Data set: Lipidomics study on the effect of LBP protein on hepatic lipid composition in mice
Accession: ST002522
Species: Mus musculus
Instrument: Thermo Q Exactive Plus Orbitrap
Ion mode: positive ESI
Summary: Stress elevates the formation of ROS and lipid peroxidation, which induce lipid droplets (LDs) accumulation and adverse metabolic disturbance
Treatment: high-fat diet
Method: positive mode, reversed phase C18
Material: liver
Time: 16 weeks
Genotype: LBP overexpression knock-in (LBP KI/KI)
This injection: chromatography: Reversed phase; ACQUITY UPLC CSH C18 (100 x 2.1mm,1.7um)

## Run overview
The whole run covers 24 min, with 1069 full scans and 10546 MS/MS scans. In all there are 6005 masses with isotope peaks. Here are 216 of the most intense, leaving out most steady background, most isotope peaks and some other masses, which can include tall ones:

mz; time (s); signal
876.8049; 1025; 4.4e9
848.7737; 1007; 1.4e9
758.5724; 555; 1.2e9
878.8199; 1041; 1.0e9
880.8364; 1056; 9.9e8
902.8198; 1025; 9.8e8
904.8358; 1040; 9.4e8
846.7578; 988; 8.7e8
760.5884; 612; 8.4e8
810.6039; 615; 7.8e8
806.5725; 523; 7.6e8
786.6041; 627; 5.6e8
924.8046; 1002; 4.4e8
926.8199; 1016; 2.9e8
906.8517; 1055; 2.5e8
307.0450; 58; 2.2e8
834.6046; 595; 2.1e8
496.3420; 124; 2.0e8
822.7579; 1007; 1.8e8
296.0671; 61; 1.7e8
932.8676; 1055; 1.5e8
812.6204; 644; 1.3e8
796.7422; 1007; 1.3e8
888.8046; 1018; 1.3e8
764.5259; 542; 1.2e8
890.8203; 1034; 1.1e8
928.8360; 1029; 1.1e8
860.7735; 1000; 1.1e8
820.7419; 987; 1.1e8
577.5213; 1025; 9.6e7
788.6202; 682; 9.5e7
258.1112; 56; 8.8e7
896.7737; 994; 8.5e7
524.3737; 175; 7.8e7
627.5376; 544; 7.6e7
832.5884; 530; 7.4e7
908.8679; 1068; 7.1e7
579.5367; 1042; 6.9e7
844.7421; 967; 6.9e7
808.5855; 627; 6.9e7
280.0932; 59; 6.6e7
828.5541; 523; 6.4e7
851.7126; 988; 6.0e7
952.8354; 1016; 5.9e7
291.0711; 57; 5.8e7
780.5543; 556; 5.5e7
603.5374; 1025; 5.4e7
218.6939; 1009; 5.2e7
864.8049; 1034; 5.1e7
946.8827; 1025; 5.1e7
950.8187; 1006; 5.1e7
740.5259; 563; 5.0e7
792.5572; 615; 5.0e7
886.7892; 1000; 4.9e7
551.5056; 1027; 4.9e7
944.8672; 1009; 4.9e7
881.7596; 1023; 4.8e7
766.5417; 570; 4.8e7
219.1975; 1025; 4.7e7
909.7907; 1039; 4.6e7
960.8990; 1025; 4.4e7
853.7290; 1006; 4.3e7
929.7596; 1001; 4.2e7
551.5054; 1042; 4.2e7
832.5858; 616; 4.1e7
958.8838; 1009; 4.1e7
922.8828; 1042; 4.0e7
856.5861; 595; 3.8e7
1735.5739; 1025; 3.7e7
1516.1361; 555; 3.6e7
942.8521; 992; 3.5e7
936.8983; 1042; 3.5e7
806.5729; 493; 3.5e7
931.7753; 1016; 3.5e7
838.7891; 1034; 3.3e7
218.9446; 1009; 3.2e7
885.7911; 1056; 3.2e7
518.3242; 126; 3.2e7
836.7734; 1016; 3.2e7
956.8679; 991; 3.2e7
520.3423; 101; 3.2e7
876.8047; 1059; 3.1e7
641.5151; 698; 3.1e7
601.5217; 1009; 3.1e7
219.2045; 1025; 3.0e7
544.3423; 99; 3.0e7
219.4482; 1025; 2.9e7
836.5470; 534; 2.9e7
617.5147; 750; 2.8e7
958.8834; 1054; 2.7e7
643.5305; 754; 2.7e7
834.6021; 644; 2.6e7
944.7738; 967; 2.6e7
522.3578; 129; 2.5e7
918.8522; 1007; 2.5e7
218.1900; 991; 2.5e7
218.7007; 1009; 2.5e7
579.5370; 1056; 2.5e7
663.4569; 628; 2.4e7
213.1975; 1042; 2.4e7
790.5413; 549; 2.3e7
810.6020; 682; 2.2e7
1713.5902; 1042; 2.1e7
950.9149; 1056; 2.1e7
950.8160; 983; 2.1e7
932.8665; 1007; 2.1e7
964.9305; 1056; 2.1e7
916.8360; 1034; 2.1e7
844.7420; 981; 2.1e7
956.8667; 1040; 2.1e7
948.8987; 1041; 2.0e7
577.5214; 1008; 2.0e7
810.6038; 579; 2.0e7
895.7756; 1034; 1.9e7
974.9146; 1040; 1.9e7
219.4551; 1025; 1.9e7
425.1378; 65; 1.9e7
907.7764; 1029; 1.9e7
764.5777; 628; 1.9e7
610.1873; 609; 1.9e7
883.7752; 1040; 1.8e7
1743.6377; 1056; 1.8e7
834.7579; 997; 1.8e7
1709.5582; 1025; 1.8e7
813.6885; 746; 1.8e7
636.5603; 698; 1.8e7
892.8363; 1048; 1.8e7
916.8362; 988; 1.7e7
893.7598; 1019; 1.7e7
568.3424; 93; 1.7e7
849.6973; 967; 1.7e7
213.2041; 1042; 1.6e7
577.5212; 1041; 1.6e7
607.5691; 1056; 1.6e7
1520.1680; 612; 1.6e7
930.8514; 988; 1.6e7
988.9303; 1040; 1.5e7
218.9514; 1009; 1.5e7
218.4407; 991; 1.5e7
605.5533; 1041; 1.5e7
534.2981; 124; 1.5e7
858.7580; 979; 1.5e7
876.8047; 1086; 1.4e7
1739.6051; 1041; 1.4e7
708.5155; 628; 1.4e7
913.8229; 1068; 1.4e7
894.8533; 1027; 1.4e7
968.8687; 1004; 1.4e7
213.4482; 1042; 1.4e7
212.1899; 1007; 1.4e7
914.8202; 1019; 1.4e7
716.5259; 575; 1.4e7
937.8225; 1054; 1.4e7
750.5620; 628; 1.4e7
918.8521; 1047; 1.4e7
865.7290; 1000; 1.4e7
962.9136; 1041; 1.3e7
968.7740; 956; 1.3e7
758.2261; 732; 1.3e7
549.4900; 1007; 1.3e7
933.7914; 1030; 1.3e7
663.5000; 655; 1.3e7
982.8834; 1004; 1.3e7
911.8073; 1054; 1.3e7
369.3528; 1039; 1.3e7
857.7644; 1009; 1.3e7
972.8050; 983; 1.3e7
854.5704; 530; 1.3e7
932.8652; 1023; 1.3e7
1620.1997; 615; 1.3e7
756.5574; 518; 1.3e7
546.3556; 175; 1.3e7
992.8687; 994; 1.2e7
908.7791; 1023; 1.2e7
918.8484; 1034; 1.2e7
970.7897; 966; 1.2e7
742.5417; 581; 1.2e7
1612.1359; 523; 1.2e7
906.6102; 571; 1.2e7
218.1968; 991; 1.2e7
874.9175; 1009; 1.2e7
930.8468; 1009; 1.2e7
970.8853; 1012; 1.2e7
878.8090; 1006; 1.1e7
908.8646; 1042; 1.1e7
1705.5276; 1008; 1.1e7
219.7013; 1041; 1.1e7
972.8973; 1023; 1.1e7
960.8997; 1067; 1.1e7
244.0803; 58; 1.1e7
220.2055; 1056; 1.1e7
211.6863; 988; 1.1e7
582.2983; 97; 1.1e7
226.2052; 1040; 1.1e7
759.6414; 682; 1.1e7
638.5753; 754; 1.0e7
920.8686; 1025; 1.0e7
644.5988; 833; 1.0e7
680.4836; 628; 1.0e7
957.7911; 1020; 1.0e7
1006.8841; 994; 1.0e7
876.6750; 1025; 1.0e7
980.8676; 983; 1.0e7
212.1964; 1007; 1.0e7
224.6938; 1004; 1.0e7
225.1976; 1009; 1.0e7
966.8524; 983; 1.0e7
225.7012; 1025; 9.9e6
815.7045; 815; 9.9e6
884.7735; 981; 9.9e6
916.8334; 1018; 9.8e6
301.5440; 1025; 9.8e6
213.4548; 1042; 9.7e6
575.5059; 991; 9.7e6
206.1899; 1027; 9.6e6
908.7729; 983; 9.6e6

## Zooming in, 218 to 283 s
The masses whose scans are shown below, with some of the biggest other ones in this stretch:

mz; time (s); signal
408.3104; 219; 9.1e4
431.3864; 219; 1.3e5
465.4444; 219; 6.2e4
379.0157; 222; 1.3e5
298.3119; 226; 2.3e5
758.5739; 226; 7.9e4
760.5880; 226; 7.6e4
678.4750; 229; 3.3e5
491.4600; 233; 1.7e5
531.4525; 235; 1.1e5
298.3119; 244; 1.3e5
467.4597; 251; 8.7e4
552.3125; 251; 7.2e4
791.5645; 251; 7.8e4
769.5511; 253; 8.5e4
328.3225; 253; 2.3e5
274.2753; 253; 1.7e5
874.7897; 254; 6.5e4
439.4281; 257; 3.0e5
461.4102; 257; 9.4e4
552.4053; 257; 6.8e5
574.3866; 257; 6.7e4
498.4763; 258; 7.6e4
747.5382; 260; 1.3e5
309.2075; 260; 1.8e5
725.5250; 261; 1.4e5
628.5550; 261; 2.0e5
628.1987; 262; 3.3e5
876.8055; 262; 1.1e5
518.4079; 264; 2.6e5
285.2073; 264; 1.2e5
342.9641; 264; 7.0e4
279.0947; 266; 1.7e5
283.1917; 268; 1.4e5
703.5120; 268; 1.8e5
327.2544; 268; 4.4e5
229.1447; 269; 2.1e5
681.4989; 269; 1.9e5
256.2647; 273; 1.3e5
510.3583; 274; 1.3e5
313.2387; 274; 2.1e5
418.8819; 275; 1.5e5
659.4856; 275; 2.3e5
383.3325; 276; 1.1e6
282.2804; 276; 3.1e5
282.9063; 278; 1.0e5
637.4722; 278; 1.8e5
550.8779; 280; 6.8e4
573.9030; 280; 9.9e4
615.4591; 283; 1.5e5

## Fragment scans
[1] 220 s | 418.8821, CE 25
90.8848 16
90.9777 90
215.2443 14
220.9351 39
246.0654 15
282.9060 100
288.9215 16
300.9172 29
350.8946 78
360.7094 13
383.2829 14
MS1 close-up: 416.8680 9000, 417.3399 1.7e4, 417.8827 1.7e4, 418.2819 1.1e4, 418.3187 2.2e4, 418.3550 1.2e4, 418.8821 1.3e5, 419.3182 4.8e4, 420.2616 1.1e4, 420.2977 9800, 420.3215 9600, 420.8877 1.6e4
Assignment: Likely inorganic or metal-containing ion.

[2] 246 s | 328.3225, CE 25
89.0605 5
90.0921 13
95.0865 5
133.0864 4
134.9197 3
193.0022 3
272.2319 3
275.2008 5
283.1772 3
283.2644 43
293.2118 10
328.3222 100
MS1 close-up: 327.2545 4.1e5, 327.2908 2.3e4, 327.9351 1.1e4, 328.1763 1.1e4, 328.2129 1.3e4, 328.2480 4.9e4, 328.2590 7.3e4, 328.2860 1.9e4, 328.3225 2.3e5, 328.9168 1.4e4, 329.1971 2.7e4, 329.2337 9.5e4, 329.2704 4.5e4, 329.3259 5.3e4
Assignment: Composition C20H42NO2+; not identified further.
Assigned peaks: m/z 90.0921 C4H12NO+; m/z 95.0865 C7H11+; m/z 283.2644 C18H35O2+ (loss of C2H7N); m/z 328.3222 C20H42NO2+ precursor
Possible structures for C20H41NO2 [M+H]+ (probability): 2-(dimethylamino)ethyl hexadecanoate, CCCCCCCCCCCCCCCC(=O)OCCN(C)C, p=0.25; 1-(dimethylamino)ethyl hexadecanoate, CCCCCCCCCCCCCCCC(=O)OC(C)N(C)C, p=0.07; N-ethyl-N-(2-hydroxyethyl)hexadecanamide, CCCCCCCCCCCCCCCC(=O)N(CC)CCO, p=0.06; something else, p=0.62

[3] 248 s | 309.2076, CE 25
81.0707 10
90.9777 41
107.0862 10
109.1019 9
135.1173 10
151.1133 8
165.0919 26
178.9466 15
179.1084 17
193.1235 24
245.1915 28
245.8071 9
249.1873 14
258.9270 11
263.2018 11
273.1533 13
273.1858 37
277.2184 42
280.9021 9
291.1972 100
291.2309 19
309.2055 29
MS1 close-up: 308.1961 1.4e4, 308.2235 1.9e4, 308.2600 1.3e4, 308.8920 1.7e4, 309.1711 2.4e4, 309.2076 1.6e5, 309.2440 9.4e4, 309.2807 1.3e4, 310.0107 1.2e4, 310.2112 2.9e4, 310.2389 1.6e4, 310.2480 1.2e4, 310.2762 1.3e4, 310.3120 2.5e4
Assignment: Composition C18H29O4+; not identified further.
Assigned peaks: m/z 81.0707 C6H9+; m/z 107.0862 C8H11+; m/z 109.1019 C8H13+; m/z 135.1173 C10H15+; m/z 151.1133 C10H15O+; m/z 165.0919 C10H13O2+; m/z 179.1084 C11H15O2+; m/z 193.1235 C12H17O2+; m/z 245.1915 C17H25O+ (loss of CH2O2 + H2O); m/z 249.1873 C16H25O2+ (loss of C2H4O2); m/z 263.2018 C17H27O2+ (loss of CH2O2); m/z 291.1972 C18H27O3+ (loss of H2O); m/z 309.2055 C18H29O4+ precursor

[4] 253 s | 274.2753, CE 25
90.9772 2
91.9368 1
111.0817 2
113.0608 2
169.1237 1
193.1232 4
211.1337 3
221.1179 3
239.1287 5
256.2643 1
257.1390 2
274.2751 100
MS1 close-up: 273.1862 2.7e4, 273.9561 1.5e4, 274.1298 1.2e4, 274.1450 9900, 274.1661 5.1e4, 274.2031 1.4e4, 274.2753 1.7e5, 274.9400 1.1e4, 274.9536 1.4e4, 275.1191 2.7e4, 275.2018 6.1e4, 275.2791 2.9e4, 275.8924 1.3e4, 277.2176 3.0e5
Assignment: Tentative composition C16H36NO2+.

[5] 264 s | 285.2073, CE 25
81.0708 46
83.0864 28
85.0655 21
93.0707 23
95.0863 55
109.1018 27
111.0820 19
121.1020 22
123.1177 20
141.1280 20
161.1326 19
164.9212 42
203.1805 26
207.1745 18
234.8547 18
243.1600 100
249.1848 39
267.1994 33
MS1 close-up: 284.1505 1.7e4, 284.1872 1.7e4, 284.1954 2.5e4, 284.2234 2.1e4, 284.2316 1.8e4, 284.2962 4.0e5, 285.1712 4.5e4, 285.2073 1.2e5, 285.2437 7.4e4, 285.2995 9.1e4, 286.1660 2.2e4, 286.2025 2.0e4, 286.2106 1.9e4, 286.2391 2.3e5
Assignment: Composition C16H29O4+; not identified further. The spectrum may be mixed.
Assigned peaks: m/z 81.0708 C6H9+; m/z 83.0864 C6H11+; m/z 85.0655 C5H9O+; m/z 93.0707 C7H9+; m/z 95.0863 C7H11+; m/z 109.1018 C8H13+; m/z 111.0820 C7H11O+; m/z 121.1020 C9H13+; m/z 123.1177 C9H15+; m/z 141.1280 C9H17O+; m/z 203.1805 C15H23+

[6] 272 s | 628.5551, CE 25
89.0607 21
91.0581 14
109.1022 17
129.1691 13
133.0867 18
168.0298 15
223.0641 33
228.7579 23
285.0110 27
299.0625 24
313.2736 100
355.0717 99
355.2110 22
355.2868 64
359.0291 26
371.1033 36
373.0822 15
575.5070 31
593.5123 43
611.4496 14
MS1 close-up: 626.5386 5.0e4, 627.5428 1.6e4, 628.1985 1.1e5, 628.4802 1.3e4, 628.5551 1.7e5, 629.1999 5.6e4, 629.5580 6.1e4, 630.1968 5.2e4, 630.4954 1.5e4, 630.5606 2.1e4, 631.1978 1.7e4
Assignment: Likely siloxane background ion.

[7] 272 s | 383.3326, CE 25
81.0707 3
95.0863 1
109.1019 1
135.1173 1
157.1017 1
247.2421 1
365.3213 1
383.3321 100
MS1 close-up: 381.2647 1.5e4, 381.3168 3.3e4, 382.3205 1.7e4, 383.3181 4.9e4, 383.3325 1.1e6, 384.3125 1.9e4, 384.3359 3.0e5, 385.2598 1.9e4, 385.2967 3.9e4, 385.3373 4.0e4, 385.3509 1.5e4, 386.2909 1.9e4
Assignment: [M+H]+ of C27H42O; best candidate, uncertain: 3,5-cholestadien-7-one, CC(C)CCCC(C)C1CCC2C3C(=O)C=C4C=CCCC4(C)C3CCC12C.
Assigned peaks: m/z 81.0707 C6H9+; m/z 95.0863 C7H11+; m/z 109.1019 C8H13+; m/z 135.1173 C10H15+; m/z 157.1017 C12H13+; m/z 383.3321 C27H43O+ precursor
Possible structures (probability): 3,5-cholestadien-7-one, CC(C)CCCC(C)C1CCC2C3C(=O)C=C4C=CCCC4(C)C3CCC12C as [M+H]+, p=0.51; CC(C)CCCC(C)C1CCC2C3=CC=C4CC(=O)CCC4(C)C3CCC21C as [M+H]+, p=0.13; 7-Oxocholesterol, CC(C)CCCC(C)C1CCC2C3C(=O)C=C4CC(O)CCC4(C)C3CCC12C as [M+H-H2O]+, p=0.04; CC(C)CCCC(C)C1CCC2C3C(C=O)=C4C=CCCC4(C)C3CCC12C as [M+H]+, p=0.04; something else, p=0.28

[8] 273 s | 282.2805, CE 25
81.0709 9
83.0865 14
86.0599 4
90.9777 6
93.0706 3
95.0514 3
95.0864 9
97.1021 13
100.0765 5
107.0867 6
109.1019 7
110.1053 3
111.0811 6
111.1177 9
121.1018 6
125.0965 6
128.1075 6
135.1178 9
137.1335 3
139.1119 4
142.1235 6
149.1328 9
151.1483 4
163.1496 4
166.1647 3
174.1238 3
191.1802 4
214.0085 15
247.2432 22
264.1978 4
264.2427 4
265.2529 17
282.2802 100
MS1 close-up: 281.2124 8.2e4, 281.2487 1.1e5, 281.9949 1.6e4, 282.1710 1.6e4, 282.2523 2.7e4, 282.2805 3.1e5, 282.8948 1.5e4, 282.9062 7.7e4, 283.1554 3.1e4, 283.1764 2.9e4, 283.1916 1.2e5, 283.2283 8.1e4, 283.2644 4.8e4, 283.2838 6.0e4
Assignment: Composition C18H36NO+; not identified further.
Assigned peaks: m/z 81.0709 C6H9+; m/z 83.0865 C6H11+; m/z 86.0599 C4H8NO+; m/z 93.0706 C7H9+; m/z 95.0864 C7H11+; m/z 97.1021 C7H13+; m/z 100.0765 C5H10NO+; m/z 107.0867 C8H11+; m/z 109.1019 C8H13+; m/z 111.0811 C7H11O+; m/z 111.1177 C8H15+; m/z 121.1018 C9H13+; m/z 125.0965 C8H13O+; m/z 128.1075 C7H14NO+; m/z 135.1178 C10H15+; m/z 137.1335 C10H17+; m/z 142.1235 C8H16NO+; m/z 149.1328 C11H17+; m/z 247.2432 C18H31+ (loss of H2O + NH3); m/z 282.2802 C18H36NO+ precursor

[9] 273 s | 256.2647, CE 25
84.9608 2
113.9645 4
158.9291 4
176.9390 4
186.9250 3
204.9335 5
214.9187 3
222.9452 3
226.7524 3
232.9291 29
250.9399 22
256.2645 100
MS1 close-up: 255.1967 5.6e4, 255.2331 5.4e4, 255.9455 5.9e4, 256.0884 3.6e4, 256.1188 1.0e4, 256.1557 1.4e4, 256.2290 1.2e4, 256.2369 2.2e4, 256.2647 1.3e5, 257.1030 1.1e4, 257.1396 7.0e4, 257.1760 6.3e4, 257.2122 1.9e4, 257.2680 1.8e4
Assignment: Likely inorganic or metal-containing ion. The spectrum may be mixed.

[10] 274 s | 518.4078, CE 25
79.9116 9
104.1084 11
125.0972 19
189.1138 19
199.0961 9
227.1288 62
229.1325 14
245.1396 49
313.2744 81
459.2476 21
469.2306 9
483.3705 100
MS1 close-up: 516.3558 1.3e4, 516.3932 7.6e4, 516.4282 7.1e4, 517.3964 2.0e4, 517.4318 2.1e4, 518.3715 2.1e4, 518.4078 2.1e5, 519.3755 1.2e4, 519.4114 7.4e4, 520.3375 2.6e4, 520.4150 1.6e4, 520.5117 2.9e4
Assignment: Tentative composition C28H56NO7+.
Assigned peaks: m/z 125.0972 C8H13O+; m/z 189.1138 C9H17O4+; m/z 227.1288 C12H19O4+; m/z 245.1396 C12H21O5+; m/z 483.3705 C28H51O6+ (loss of H2O + NH3)

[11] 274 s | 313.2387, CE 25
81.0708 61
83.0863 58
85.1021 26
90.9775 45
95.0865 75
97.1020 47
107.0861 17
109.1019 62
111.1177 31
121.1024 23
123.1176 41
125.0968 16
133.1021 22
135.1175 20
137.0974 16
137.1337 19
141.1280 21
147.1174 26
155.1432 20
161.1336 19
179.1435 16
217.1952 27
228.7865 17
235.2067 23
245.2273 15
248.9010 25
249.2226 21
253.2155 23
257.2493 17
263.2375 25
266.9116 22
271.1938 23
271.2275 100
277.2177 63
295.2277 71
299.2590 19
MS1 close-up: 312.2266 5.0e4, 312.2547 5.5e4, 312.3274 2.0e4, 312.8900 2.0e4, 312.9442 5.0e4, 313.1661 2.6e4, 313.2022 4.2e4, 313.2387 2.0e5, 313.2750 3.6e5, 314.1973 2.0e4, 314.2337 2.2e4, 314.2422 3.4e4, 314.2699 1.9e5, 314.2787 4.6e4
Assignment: Composition C18H33O4+; not identified further. The spectrum may be mixed.
Assigned peaks: m/z 81.0708 C6H9+; m/z 83.0863 C6H11+; m/z 85.1021 C6H13+; m/z 95.0865 C7H11+; m/z 97.1020 C7H13+; m/z 107.0861 C8H11+; m/z 109.1019 C8H13+; m/z 111.1177 C8H15+; m/z 121.1024 C9H13+; m/z 123.1176 C9H15+; m/z 125.0968 C8H13O+; m/z 133.1021 C10H13+; m/z 135.1175 C10H15+; m/z 137.0974 C9H13O+; m/z 137.1337 C10H17+; m/z 141.1280 C9H17O+; m/z 147.1174 C11H15+; m/z 161.1336 C12H17+; m/z 235.2067 C16H27O+ (loss of C2H6O3); m/z 249.2226 C17H29O+ (loss of CH2O2 + H2O); m/z 257.2493 C16H33O2+ (loss of C2O2); m/z 271.1938 C15H27O4+ (loss of C3H6); m/z 277.2177 C18H29O2+ (loss of 2 H2O)

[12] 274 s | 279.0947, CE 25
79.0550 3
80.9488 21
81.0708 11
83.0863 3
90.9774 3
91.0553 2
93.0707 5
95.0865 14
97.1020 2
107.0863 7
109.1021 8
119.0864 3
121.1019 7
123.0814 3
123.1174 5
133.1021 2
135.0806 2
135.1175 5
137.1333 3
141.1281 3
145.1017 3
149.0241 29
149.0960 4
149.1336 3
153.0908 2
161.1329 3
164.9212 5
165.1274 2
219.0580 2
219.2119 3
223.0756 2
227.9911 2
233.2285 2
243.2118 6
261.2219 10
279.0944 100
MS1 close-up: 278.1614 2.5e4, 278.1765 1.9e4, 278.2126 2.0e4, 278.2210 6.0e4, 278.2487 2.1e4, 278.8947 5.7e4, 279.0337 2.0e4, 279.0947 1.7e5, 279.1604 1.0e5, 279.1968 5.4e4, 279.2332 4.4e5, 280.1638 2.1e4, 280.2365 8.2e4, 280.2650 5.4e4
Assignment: Tentative composition C18H16OP+. This spectrum alone may not be enough to confirm it. The spectrum may be mixed.

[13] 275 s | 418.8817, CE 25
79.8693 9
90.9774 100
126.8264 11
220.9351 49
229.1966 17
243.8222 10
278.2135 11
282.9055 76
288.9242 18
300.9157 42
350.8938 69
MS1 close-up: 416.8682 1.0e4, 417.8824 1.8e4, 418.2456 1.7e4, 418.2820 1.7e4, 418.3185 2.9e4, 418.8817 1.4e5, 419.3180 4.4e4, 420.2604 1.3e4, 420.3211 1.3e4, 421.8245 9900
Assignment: Likely inorganic or metal-containing ion.

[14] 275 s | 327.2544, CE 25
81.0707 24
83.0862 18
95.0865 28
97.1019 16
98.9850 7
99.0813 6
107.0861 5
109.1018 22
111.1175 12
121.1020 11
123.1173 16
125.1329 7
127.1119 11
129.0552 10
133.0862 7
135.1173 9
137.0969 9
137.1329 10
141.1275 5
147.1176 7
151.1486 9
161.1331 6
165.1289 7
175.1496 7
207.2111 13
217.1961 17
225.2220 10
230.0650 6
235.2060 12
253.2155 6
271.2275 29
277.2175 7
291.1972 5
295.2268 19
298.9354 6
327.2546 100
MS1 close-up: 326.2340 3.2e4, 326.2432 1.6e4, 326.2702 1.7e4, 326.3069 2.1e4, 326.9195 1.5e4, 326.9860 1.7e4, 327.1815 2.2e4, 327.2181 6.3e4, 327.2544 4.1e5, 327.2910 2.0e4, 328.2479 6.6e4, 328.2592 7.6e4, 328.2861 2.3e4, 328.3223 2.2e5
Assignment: Composition C19H35O4+; not identified further.
Assigned peaks: m/z 81.0707 C6H9+; m/z 83.0862 C6H11+; m/z 95.0865 C7H11+; m/z 97.1019 C7H13+; m/z 99.0813 C6H11O+; m/z 107.0861 C8H11+; m/z 109.1018 C8H13+; m/z 111.1175 C8H15+; m/z 121.1020 C9H13+; m/z 123.1173 C9H15+; m/z 125.1329 C9H17+; m/z 127.1119 C8H15O+; m/z 129.0552 C6H9O3+; m/z 135.1173 C10H15+; m/z 137.0969 C9H13O+; m/z 137.1329 C10H17+; m/z 147.1176 C11H15+; m/z 151.1486 C11H19+; m/z 161.1331 C12H17+; m/z 165.1289 C11H17O+; m/z 175.1496 C13H19+; m/z 217.1961 C16H25+; m/z 277.2175 C18H29O2+; m/z 327.2546 C19H35O4+ precursor

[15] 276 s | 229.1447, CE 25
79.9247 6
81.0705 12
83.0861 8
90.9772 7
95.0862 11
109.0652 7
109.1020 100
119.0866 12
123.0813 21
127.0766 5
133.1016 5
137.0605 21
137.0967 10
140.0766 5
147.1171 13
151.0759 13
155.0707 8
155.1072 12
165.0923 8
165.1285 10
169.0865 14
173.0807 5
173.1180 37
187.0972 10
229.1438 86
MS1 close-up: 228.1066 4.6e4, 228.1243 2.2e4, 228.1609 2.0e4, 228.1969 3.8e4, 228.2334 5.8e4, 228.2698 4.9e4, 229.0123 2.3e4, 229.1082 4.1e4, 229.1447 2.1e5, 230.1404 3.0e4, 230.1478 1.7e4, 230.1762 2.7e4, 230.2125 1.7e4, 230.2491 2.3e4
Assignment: Losses from the precursor: C3H6 to 187.0972, CH2O2 + H2O to 165.1285. By mass alone: 127.0766 C7H11O2+, 123.0813 C8H11O+, 109.1020 C8H13+, 95.0862 C7H11+, 83.0861 C6H11+, 81.0705 C6H9+. Formula candidates: C12H21O4+ 0.47.

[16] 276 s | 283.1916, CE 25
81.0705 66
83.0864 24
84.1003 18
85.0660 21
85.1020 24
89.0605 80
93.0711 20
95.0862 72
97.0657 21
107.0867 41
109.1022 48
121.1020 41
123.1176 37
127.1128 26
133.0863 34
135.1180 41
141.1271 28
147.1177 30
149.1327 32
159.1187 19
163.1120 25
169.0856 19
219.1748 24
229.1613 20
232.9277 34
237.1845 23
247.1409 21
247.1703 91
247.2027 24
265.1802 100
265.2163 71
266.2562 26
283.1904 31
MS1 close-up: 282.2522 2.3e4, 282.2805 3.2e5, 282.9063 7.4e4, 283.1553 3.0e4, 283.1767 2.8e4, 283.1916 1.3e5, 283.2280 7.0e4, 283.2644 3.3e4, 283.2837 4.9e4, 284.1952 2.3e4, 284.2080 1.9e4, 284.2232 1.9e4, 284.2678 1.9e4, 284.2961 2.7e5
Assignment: C16H27O4+; most likely C16H26O4 as [M+H]+. No structure assigned. The spectrum may be mixed.
Assigned peaks: m/z 81.0705 C6H9+; m/z 83.0864 C6H11+; m/z 85.0660 C5H9O+; m/z 85.1020 C6H13+; m/z 93.0711 C7H9+; m/z 95.0862 C7H11+; m/z 97.0657 C6H9O+; m/z 107.0867 C8H11+; m/z 109.1022 C8H13+; m/z 121.1020 C9H13+; m/z 123.1176 C9H15+; m/z 127.1128 C8H15O+; m/z 135.1180 C10H15+; m/z 147.1177 C11H15+; m/z 149.1327 C11H17+; m/z 229.1613 C16H21O+ (loss of 3 H2O); m/z 283.1904 C16H27O4+ precursor

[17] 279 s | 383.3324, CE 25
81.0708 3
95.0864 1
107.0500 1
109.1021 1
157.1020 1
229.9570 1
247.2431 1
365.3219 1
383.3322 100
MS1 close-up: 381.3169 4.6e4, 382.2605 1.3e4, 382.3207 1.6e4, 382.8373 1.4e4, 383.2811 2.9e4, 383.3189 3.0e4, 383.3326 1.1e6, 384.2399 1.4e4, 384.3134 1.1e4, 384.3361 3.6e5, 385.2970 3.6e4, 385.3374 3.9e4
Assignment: Composition C27H43O+; not identified further. Class: Steroids and steroid derivatives.
Assigned peaks: m/z 81.0708 C6H9+; m/z 95.0864 C7H11+; m/z 107.0500 C7H7O+; m/z 109.1021 C8H13+; m/z 157.1020 C12H13+; m/z 247.2431 C18H31+; m/z 365.3219 C27H41+ (loss of H2O); m/z 383.3322 C27H43O+ precursor

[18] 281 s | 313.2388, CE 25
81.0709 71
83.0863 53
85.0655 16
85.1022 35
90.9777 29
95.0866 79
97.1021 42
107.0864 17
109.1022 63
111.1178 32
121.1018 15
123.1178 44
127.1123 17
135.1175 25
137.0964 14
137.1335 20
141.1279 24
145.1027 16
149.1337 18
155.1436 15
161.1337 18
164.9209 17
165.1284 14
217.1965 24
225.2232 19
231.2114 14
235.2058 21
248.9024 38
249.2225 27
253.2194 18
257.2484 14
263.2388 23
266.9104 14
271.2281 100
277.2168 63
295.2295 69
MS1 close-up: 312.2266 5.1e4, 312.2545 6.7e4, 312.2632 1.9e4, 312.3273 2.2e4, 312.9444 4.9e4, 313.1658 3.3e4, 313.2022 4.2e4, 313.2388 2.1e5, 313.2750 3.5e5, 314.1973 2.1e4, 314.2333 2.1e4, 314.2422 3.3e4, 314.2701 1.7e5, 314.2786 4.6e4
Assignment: Composition C18H33O4+; not identified further.
Assigned peaks: m/z 81.0709 C6H9+; m/z 83.0863 C6H11+; m/z 85.0655 C5H9O+; m/z 85.1022 C6H13+; m/z 95.0866 C7H11+; m/z 97.1021 C7H13+; m/z 107.0864 C8H11+; m/z 109.1022 C8H13+; m/z 111.1178 C8H15+; m/z 121.1018 C9H13+; m/z 123.1178 C9H15+; m/z 127.1123 C8H15O+; m/z 135.1175 C10H15+; m/z 137.0964 C9H13O+; m/z 137.1335 C10H17+; m/z 141.1279 C9H17O+; m/z 145.1027 C11H13+; m/z 149.1337 C11H17+; m/z 155.1436 C10H19O+; m/z 161.1337 C12H17+; m/z 165.1284 C11H17O+; m/z 217.1965 C16H25+; m/z 225.2232 C15H29O+ (loss of C3H4O3); m/z 249.2225 C17H29O+ (loss of CH2O2 + H2O); m/z 271.2281 C16H31O3+ (loss of C2H2O); m/z 295.2295 C18H31O3+ (loss of H2O)

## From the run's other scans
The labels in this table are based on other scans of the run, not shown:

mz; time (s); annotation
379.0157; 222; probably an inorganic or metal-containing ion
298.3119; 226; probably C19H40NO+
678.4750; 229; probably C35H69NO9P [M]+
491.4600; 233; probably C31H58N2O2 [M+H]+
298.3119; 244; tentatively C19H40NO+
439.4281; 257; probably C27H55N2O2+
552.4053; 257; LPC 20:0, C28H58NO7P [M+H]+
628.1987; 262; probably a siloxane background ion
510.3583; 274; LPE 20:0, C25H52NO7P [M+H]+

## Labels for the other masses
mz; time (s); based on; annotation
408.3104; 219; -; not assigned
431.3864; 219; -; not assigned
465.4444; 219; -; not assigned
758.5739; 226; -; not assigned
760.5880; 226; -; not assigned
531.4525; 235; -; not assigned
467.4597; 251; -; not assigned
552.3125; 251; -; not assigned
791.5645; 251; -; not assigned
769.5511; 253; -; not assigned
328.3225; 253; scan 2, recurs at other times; C20H42NO2+ (perhaps background, or a peak's tail)
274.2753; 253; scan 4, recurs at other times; tentatively C16H36NO2+ (perhaps background, or a peak's tail)
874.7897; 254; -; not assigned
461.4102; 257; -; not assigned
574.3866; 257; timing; probably [M+Na]+ of the molecule that gives 552.4053 (LPC 20:0)
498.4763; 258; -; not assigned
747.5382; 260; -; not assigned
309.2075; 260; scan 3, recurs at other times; C18H29O4+ (perhaps background, or a peak's tail)
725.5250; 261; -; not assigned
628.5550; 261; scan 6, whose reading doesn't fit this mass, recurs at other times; not assigned (perhaps background, or a peak's tail)
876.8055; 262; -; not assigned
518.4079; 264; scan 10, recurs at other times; tentatively C28H56NO7+ (perhaps background, or a peak's tail)
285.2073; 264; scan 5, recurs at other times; C16H29O4+ (the spectrum may be mixed) (perhaps background, or a peak's tail)
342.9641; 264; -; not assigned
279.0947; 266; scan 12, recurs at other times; tentatively C18H16OP+ (the spectrum may be mixed) (perhaps background, or a peak's tail)
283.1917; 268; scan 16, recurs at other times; probably C16H26O4 [M+H]+ (the spectrum may be mixed) (perhaps background, or a peak's tail)
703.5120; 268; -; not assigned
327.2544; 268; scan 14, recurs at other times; C19H35O4+ (perhaps background, or a peak's tail)
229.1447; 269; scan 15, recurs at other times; not assigned (perhaps background, or a peak's tail)
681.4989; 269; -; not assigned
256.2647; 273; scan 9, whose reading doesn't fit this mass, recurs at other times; not assigned (perhaps background, or a peak's tail)
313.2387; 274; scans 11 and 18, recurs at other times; C18H33O4+ (the spectrum may be mixed) (perhaps background, or a peak's tail)
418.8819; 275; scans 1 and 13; probably an inorganic or metal-containing ion
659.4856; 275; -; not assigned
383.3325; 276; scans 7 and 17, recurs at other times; tentatively 3,5-cholestadien-7-one, C27H42O [M+H]+ (perhaps background, or a peak's tail)
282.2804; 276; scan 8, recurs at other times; C18H36NO+ (perhaps background, or a peak's tail)
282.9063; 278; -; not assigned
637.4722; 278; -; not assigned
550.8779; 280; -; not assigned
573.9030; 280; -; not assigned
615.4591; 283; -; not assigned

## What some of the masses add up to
- At 257 s, 2 masses probably come from one molecule, LPC 20:0 (C28H58NO7P): 552.4053 [M+H]+ and 574.3866 [M+Na]+.